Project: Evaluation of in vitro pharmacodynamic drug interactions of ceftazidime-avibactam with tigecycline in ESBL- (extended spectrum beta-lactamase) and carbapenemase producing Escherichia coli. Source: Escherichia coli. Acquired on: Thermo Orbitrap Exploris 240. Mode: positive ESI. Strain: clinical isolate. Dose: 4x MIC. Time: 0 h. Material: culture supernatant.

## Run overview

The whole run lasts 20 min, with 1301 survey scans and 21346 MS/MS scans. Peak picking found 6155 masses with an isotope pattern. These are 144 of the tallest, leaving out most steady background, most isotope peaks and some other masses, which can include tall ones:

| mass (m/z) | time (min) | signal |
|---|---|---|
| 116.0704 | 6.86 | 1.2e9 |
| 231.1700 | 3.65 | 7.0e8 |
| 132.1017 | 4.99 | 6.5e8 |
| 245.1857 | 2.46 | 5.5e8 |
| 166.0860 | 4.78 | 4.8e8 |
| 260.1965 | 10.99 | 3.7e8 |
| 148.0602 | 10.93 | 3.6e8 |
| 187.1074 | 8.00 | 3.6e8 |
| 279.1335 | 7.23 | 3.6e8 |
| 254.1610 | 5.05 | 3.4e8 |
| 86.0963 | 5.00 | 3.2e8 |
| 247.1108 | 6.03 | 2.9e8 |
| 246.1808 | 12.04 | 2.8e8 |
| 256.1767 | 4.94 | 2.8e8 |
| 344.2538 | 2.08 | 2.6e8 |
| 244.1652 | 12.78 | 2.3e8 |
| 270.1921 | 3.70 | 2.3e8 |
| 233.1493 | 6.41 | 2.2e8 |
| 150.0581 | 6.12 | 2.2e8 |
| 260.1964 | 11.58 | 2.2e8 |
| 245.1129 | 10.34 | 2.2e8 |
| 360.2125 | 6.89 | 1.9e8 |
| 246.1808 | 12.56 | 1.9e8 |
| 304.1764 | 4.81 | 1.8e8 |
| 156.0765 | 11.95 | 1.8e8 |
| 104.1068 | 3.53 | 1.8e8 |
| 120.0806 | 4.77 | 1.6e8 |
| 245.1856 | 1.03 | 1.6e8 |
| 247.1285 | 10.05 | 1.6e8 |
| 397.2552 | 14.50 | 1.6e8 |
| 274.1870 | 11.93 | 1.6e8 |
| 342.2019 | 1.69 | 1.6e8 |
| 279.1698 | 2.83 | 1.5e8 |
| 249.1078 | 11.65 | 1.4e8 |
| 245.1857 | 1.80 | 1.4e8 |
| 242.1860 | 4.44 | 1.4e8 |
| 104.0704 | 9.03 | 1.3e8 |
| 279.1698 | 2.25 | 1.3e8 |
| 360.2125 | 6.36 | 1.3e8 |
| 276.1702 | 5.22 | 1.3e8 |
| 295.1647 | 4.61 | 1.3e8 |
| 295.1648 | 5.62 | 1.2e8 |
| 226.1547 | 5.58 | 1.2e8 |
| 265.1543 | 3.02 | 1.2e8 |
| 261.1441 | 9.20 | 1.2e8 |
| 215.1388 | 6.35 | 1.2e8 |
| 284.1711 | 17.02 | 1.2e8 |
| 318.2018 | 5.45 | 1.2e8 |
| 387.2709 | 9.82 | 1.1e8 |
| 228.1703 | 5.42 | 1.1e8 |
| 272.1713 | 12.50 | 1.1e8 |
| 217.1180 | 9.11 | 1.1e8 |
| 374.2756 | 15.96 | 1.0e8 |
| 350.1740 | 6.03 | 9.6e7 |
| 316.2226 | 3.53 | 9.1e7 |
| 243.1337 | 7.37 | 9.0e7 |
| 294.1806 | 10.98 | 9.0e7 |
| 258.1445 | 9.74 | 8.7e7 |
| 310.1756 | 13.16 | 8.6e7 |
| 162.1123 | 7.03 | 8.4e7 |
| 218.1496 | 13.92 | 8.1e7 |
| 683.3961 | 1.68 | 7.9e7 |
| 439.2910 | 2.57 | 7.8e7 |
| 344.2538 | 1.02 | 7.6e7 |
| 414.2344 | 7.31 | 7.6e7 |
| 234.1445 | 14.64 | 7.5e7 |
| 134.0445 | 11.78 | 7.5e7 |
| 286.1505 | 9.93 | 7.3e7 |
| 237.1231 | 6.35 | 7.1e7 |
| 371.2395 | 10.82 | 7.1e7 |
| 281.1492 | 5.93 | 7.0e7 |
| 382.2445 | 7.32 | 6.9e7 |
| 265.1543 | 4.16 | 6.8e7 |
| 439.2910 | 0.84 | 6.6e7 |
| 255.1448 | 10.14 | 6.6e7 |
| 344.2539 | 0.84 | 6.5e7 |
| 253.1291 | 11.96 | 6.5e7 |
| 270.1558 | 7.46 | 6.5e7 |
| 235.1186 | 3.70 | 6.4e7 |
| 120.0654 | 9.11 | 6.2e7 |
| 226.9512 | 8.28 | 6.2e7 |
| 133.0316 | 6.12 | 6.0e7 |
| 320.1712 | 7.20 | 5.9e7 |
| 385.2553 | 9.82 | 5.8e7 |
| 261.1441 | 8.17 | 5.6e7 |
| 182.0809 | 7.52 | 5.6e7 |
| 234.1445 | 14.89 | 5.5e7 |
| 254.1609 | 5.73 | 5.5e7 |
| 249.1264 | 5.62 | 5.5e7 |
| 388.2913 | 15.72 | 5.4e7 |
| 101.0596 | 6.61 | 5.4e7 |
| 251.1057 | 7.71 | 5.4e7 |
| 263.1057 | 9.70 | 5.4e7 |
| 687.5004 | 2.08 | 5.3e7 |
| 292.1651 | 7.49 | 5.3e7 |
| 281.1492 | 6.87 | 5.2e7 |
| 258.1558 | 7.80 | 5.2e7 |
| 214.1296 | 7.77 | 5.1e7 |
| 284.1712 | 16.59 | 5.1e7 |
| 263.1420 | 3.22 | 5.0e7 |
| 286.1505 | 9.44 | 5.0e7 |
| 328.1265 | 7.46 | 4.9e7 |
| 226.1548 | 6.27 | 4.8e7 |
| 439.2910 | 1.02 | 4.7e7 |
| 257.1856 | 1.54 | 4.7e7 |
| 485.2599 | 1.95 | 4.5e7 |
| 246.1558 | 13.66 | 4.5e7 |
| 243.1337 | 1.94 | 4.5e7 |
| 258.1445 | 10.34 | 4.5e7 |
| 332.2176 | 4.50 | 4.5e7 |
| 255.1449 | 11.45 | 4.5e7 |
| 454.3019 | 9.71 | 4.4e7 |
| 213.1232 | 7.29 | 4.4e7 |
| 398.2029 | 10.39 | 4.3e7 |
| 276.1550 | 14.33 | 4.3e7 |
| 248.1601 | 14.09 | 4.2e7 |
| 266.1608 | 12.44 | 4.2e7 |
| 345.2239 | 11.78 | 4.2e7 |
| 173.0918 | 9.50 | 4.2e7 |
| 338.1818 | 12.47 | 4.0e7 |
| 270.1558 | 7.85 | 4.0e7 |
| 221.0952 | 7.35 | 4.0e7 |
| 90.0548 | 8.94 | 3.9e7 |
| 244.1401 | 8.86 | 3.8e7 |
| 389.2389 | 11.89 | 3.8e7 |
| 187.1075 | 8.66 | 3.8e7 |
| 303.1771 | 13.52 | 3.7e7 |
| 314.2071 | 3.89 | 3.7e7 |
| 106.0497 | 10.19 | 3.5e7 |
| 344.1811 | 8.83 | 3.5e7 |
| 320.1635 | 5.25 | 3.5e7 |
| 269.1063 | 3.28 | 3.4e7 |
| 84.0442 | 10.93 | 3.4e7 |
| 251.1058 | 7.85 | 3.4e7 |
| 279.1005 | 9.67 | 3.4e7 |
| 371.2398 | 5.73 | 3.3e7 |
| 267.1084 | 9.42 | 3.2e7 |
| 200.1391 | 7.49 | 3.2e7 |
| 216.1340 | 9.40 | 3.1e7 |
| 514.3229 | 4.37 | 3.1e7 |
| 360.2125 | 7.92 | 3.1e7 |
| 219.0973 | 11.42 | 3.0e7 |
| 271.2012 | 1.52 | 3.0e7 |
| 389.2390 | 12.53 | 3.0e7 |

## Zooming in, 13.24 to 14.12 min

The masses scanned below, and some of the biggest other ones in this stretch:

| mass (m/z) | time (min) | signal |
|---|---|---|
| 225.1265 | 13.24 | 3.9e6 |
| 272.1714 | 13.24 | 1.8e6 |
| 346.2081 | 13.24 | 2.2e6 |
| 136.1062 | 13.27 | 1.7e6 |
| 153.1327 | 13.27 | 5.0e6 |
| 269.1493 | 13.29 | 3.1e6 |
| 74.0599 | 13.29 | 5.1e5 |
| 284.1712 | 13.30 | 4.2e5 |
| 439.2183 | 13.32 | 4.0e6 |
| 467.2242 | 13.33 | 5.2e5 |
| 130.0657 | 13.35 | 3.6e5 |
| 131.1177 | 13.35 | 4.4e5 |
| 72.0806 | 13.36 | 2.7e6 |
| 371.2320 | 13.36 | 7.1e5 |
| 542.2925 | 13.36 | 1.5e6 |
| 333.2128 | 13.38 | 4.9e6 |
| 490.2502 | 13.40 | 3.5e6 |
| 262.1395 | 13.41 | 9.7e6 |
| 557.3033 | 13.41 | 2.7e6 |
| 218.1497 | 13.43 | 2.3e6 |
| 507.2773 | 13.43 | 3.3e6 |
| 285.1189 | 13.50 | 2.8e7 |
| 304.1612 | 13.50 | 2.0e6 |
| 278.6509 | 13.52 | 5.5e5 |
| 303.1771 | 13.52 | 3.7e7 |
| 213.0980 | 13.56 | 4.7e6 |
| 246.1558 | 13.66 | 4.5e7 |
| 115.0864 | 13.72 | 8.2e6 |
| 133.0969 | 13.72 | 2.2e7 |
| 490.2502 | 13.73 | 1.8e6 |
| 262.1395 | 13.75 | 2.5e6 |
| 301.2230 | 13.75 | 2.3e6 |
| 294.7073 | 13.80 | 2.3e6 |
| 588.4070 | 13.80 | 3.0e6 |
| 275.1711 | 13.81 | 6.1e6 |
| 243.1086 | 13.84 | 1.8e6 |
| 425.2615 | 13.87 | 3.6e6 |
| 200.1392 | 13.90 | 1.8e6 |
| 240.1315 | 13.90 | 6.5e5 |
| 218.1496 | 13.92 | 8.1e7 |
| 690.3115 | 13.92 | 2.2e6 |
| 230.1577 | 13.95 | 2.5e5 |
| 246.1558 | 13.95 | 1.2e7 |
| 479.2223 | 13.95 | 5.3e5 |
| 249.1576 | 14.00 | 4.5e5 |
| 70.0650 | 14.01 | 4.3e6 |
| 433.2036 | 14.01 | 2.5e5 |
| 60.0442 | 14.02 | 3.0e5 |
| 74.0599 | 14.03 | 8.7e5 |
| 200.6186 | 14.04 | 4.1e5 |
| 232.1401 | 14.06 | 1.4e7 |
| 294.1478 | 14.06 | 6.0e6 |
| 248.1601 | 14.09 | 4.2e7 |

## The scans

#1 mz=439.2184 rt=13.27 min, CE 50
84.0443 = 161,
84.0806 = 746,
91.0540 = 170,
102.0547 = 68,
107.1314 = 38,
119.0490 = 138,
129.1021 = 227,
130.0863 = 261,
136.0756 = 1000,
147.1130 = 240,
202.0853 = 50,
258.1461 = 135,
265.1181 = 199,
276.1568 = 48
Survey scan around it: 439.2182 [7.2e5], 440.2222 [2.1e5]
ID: Likely Tyr-Glu-Lys, NCCCCC(NC(=O)C(CCC(=O)O)NC(=O)C(N)Cc1ccc(O)cc1)C(=O)O or a close isomer (C20H30N4O7, [M+H]+). Estimated probability 0.71. Class: Polypeptides.
Peak formulas, by exact mass: 84.0443 C4H6NO+; 84.0806 C5H10N+; 91.0540 C7H7+; 102.0547 C4H8NO2+; 119.0490 C8H7O+; 129.1021 C6H13N2O+; 130.0863 C6H12NO2+; 136.0756 C8H10NO+; 147.1130 C6H15N2O2+; 202.0853 C12H12NO2+; 265.1181 C13H17N2O4+

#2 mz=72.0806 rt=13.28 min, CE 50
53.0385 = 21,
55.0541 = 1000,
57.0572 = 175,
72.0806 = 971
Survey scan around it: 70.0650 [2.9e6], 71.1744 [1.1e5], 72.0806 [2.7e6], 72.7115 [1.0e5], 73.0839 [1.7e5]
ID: Ion formula C4H10N+; adduct and structure open. Possibly formed in the source. Estimated probability 1.00.
Peak formulas, by exact mass: 55.0541 C4H7+ (NH3 lost); 72.0806 precursor

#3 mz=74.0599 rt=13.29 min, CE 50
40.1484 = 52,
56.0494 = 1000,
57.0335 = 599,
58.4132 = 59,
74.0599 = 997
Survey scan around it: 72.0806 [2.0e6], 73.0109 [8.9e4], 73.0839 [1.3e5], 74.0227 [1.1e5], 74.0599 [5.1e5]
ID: Ion C3H8NO+, likely [M+H]+ of C3H7NO; structure open. Estimated probability 0.89.
Ranked candidates for C3H7NO [M+H]+: Aminoacetone, CC(=O)CN, p=0.39; Propanamide, CCC(N)=O, p=0.09; 2-aminoprop-2-en-1-ol, C=C(N)CO, p=0.03; not listed, p=0.49
Peak formulas, by exact mass: 56.0494 C3H6N+ (H2O lost); 57.0335 C3H5O+ (NH3 lost); 74.0599 precursor

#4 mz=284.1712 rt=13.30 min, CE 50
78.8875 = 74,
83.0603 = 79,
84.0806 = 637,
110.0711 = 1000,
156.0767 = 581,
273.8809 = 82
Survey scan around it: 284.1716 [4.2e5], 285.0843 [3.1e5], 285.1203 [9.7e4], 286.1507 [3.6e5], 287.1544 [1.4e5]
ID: Likely lysylhistidine, NCCCCC(N)C(=O)NC(Cc1cnc[nH]1)C(=O)O or a close isomer (C12H21N5O3, [M+H]+). Estimated probability 0.72. Class: Carboxylic acids and derivatives.
Peak formulas, by exact mass: 83.0603 C4H7N2+; 84.0806 C5H10N+; 110.0711 C5H8N3+; 156.0767 C6H10N3O2+

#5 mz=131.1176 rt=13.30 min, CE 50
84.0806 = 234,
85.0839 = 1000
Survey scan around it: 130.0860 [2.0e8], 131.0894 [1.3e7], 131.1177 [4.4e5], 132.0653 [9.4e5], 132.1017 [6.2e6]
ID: Ion C6H15N2O+, likely [M+H]+ of C6H14N2O; structure open. Some main peaks are unassigned, so the spectrum may be mixed. The spectrum may be mixed.

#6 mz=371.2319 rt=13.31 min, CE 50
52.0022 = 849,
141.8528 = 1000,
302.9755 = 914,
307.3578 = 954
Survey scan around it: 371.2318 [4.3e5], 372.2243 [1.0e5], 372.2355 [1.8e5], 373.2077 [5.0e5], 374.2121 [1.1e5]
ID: Best ion formula, uncertain: C22H31N2O3+. A better scan would help confirm this. Some main peaks are unassigned, so the spectrum may be mixed.

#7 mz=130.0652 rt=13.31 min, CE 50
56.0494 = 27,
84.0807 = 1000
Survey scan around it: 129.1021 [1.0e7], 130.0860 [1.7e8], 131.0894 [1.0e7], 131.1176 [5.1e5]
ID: Best ion formula, uncertain: C9H8N+. Possibly formed in the source. Some main peaks are unassigned, so the spectrum may be mixed. The spectrum may be mixed.

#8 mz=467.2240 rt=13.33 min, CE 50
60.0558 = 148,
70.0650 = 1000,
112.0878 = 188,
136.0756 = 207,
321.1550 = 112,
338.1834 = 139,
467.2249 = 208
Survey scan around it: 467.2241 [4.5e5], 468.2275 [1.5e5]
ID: Tentatively Arg-Tyr-Glu, NC(N)=NCCCC(N)C(=O)NC(Cc1ccc(O)cc1)C(=O)NC(CCC(=O)O)C(=O)O or a related isomer (C20H30N6O7, [M+H]+). Estimated probability 0.52. Class: Polypeptides.
Ranked candidates for C20H30N6O7 [M+H]+: Arg-Tyr-Glu, NC(N)=NCCCC(N)C(=O)NC(Cc1ccc(O)cc1)C(=O)NC(CCC(=O)O)C(=O)O, p=0.30; not listed, p=0.70
Peak formulas, by exact mass: 70.0650 C4H8N+; 136.0756 C8H10NO+; 321.1550 C15H21N4O4+; 338.1834 C17H26N2O5+•; 467.2249 precursor

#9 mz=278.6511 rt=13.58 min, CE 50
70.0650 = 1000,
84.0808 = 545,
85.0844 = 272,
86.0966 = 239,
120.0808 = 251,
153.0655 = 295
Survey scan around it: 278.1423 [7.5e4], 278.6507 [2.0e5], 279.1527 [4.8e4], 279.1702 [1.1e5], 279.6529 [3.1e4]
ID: Low-mass fragments fit 70.0650 C4H8N+.

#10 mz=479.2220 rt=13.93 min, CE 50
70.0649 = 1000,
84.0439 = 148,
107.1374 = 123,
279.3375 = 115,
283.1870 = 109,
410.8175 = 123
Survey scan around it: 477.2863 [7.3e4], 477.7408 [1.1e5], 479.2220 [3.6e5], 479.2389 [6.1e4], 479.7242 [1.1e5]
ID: Low-mass fragments fit 84.0439 C4H6NO+, 70.0649 C4H8N+.

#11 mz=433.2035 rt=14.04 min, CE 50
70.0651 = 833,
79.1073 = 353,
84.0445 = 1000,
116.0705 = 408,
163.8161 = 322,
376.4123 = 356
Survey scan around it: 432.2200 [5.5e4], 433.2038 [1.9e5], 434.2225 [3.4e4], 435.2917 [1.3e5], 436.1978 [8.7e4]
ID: Tentatively glutamylglutamylarginine, NC(N)=NCCCC(NC(=O)C(CCC(=O)O)NC(=O)C(N)CCC(=O)O)C(=O)O or a related isomer (C16H28N6O8, [M+H]+). Estimated probability 0.50. Class: Polypeptides. A better scan would help confirm this.
Ranked candidates for C16H28N6O8 [M+H]+: glutamylglutamylarginine, NC(N)=NCCCC(NC(=O)C(CCC(=O)O)NC(=O)C(N)CCC(=O)O)C(=O)O, p=0.12; not listed, p=0.88
Peak formulas, by exact mass: 70.0651 C4H8N+; 84.0445 C4H6NO+; 116.0705 C5H10NO2+

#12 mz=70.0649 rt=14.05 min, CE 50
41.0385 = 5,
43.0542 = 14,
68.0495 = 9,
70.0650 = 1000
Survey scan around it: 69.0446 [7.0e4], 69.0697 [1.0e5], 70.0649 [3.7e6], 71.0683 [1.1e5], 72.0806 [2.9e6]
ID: Ion formula C4H8N+; adduct and structure open. Estimated probability 0.99.
Peak formulas, by exact mass: 41.0385 C3H5+ (CH3N lost); 43.0542 C3H7+ (HCN lost); 70.0650 precursor

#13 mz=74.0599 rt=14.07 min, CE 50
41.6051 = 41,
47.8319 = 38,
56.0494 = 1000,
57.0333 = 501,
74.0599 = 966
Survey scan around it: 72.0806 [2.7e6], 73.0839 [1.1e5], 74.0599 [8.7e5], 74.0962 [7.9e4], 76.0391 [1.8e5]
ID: Ion formula C3H8NO+; adduct and structure open. Possibly formed in the source. Estimated probability 1.00.
Peak formulas, by exact mass: 56.0494 C3H6N+ (H2O lost); 57.0333 C3H5O+ (NH3 lost); 74.0599 precursor

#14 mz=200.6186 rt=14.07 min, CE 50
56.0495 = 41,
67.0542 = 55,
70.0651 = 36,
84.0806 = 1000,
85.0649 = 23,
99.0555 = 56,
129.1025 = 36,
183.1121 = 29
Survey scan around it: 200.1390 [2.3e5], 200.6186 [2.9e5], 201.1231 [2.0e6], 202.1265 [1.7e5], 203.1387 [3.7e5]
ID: No confident match or formula.

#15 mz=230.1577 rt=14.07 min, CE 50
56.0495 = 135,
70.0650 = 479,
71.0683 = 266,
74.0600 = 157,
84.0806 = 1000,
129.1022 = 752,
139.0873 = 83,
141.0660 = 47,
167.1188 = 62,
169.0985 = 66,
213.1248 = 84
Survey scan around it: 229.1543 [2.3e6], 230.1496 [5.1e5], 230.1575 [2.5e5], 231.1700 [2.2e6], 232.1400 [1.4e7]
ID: Best ion formula, uncertain: C11H21N2O3+. What was isolated is the M+1 isotope of that ion. Estimated probability 0.88. The spectrum may be mixed.

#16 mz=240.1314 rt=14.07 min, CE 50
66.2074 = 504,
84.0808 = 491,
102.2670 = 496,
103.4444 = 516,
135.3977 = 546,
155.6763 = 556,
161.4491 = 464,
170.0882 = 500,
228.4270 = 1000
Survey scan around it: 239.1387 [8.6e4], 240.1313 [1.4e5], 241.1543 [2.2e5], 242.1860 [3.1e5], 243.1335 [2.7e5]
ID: Ion formula C9H19N3NaO3+; adduct and structure open. Another ion of the same compound would help confirm this. Some main peaks are unassigned, so the spectrum may be mixed.

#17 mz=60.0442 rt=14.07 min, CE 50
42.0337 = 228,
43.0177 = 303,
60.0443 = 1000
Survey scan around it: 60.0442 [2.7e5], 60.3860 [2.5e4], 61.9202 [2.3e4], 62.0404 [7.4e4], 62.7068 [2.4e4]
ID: Ion formula C2H6NO+; adduct and structure open. Estimated probability 1.00. Class: Carboximidic acids and derivatives. Possibly formed in the source.
Peak formulas, by exact mass: 42.0337 C2H4N+ (H2O lost); 43.0177 C2H3O+ (NH3 lost); 60.0443 precursor

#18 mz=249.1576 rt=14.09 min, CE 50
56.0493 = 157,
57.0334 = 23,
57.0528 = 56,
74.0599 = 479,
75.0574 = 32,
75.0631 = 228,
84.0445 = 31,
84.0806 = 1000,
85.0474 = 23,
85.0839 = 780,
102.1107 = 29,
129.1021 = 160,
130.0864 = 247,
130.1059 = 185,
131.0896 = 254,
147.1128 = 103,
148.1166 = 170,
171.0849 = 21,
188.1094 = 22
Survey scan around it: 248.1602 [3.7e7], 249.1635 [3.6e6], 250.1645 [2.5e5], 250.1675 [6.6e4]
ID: Low-mass fragments fit 147.1128 C6H15N2O2+, 130.0864 C6H12NO2+, 129.1021 C6H13N2O+, 84.0806 C5H10N+, 74.0599 C3H8NO+, 56.0493 C3H6N+. The spectrum may be mixed.

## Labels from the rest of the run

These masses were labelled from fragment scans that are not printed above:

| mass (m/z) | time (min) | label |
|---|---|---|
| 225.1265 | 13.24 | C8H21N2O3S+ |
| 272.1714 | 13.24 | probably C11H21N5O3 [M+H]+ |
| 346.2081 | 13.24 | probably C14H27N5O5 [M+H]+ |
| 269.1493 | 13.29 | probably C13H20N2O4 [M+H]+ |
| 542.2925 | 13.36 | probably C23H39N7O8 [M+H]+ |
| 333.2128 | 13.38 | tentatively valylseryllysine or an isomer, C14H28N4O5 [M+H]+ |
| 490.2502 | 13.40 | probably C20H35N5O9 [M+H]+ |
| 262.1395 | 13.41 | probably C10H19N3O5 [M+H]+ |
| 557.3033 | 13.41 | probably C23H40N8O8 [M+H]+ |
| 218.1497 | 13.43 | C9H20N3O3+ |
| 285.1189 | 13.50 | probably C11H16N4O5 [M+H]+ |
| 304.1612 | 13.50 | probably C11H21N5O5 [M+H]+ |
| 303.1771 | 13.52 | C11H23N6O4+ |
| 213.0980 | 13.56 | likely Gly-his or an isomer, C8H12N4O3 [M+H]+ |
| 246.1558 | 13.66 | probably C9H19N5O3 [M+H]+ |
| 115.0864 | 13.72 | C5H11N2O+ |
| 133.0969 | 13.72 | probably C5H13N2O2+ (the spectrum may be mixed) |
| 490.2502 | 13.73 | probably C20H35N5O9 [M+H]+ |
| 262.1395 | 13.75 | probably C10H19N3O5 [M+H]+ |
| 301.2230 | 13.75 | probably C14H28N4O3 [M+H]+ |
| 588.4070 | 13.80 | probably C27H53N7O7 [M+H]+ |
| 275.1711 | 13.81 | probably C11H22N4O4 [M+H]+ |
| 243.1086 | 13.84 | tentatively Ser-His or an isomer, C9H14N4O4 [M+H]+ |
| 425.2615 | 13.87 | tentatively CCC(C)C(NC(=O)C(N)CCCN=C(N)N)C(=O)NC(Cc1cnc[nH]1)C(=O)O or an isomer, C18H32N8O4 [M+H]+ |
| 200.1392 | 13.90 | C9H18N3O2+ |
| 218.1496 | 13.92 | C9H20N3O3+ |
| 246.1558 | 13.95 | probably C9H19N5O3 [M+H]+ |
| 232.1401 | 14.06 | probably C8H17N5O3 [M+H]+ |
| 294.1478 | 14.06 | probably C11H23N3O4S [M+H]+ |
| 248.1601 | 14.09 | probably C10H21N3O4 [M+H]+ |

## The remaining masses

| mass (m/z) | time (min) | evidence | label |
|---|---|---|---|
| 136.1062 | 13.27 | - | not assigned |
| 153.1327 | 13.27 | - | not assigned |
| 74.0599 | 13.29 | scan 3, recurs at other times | probably C3H7NO [M+H]+ (perhaps background, or a peak's tail) |
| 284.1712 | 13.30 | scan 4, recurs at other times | likely lysylhistidine or an isomer, C12H21N5O3 [M+H]+ (perhaps background, or a peak's tail) |
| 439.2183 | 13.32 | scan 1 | likely Tyr-Glu-Lys or an isomer, C20H30N4O7 [M+H]+ |
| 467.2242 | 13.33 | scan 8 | tentatively Arg-Tyr-Glu or an isomer, C20H30N6O7 [M+H]+ |
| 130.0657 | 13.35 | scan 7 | tentatively C9H8N+ (the spectrum may be mixed) |
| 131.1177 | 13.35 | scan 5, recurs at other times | probably C6H14N2O [M+H]+ (the spectrum may be mixed) (perhaps background, or a peak's tail) |
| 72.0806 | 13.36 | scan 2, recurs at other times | C4H10N+ (perhaps background, or a peak's tail) |
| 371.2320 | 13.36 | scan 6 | tentatively C22H31N2O3+ (the spectrum may be mixed) |
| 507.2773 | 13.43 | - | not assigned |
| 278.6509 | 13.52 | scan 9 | not assigned |
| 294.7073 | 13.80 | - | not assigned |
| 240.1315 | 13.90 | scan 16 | probably C9H19N3NaO3+ (the spectrum may be mixed) |
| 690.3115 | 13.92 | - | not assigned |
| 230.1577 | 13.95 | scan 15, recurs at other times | perhaps an isotope peak of C11H21N2O3+ (perhaps background, or a peak's tail) |
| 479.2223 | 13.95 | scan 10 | not assigned |
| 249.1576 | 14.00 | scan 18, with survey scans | probably an isotope peak of 246.1558 |
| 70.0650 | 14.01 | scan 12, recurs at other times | C4H8N+ (perhaps background, or a peak's tail) |
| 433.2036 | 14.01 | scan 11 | tentatively glutamylglutamylarginine or an isomer, C16H28N6O8 [M+H]+ |
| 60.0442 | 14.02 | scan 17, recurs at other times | C2H6NO+ (perhaps background, or a peak's tail) |
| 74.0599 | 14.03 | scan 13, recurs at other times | C3H8NO+ (perhaps background, or a peak's tail) |
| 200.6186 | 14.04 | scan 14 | not assigned |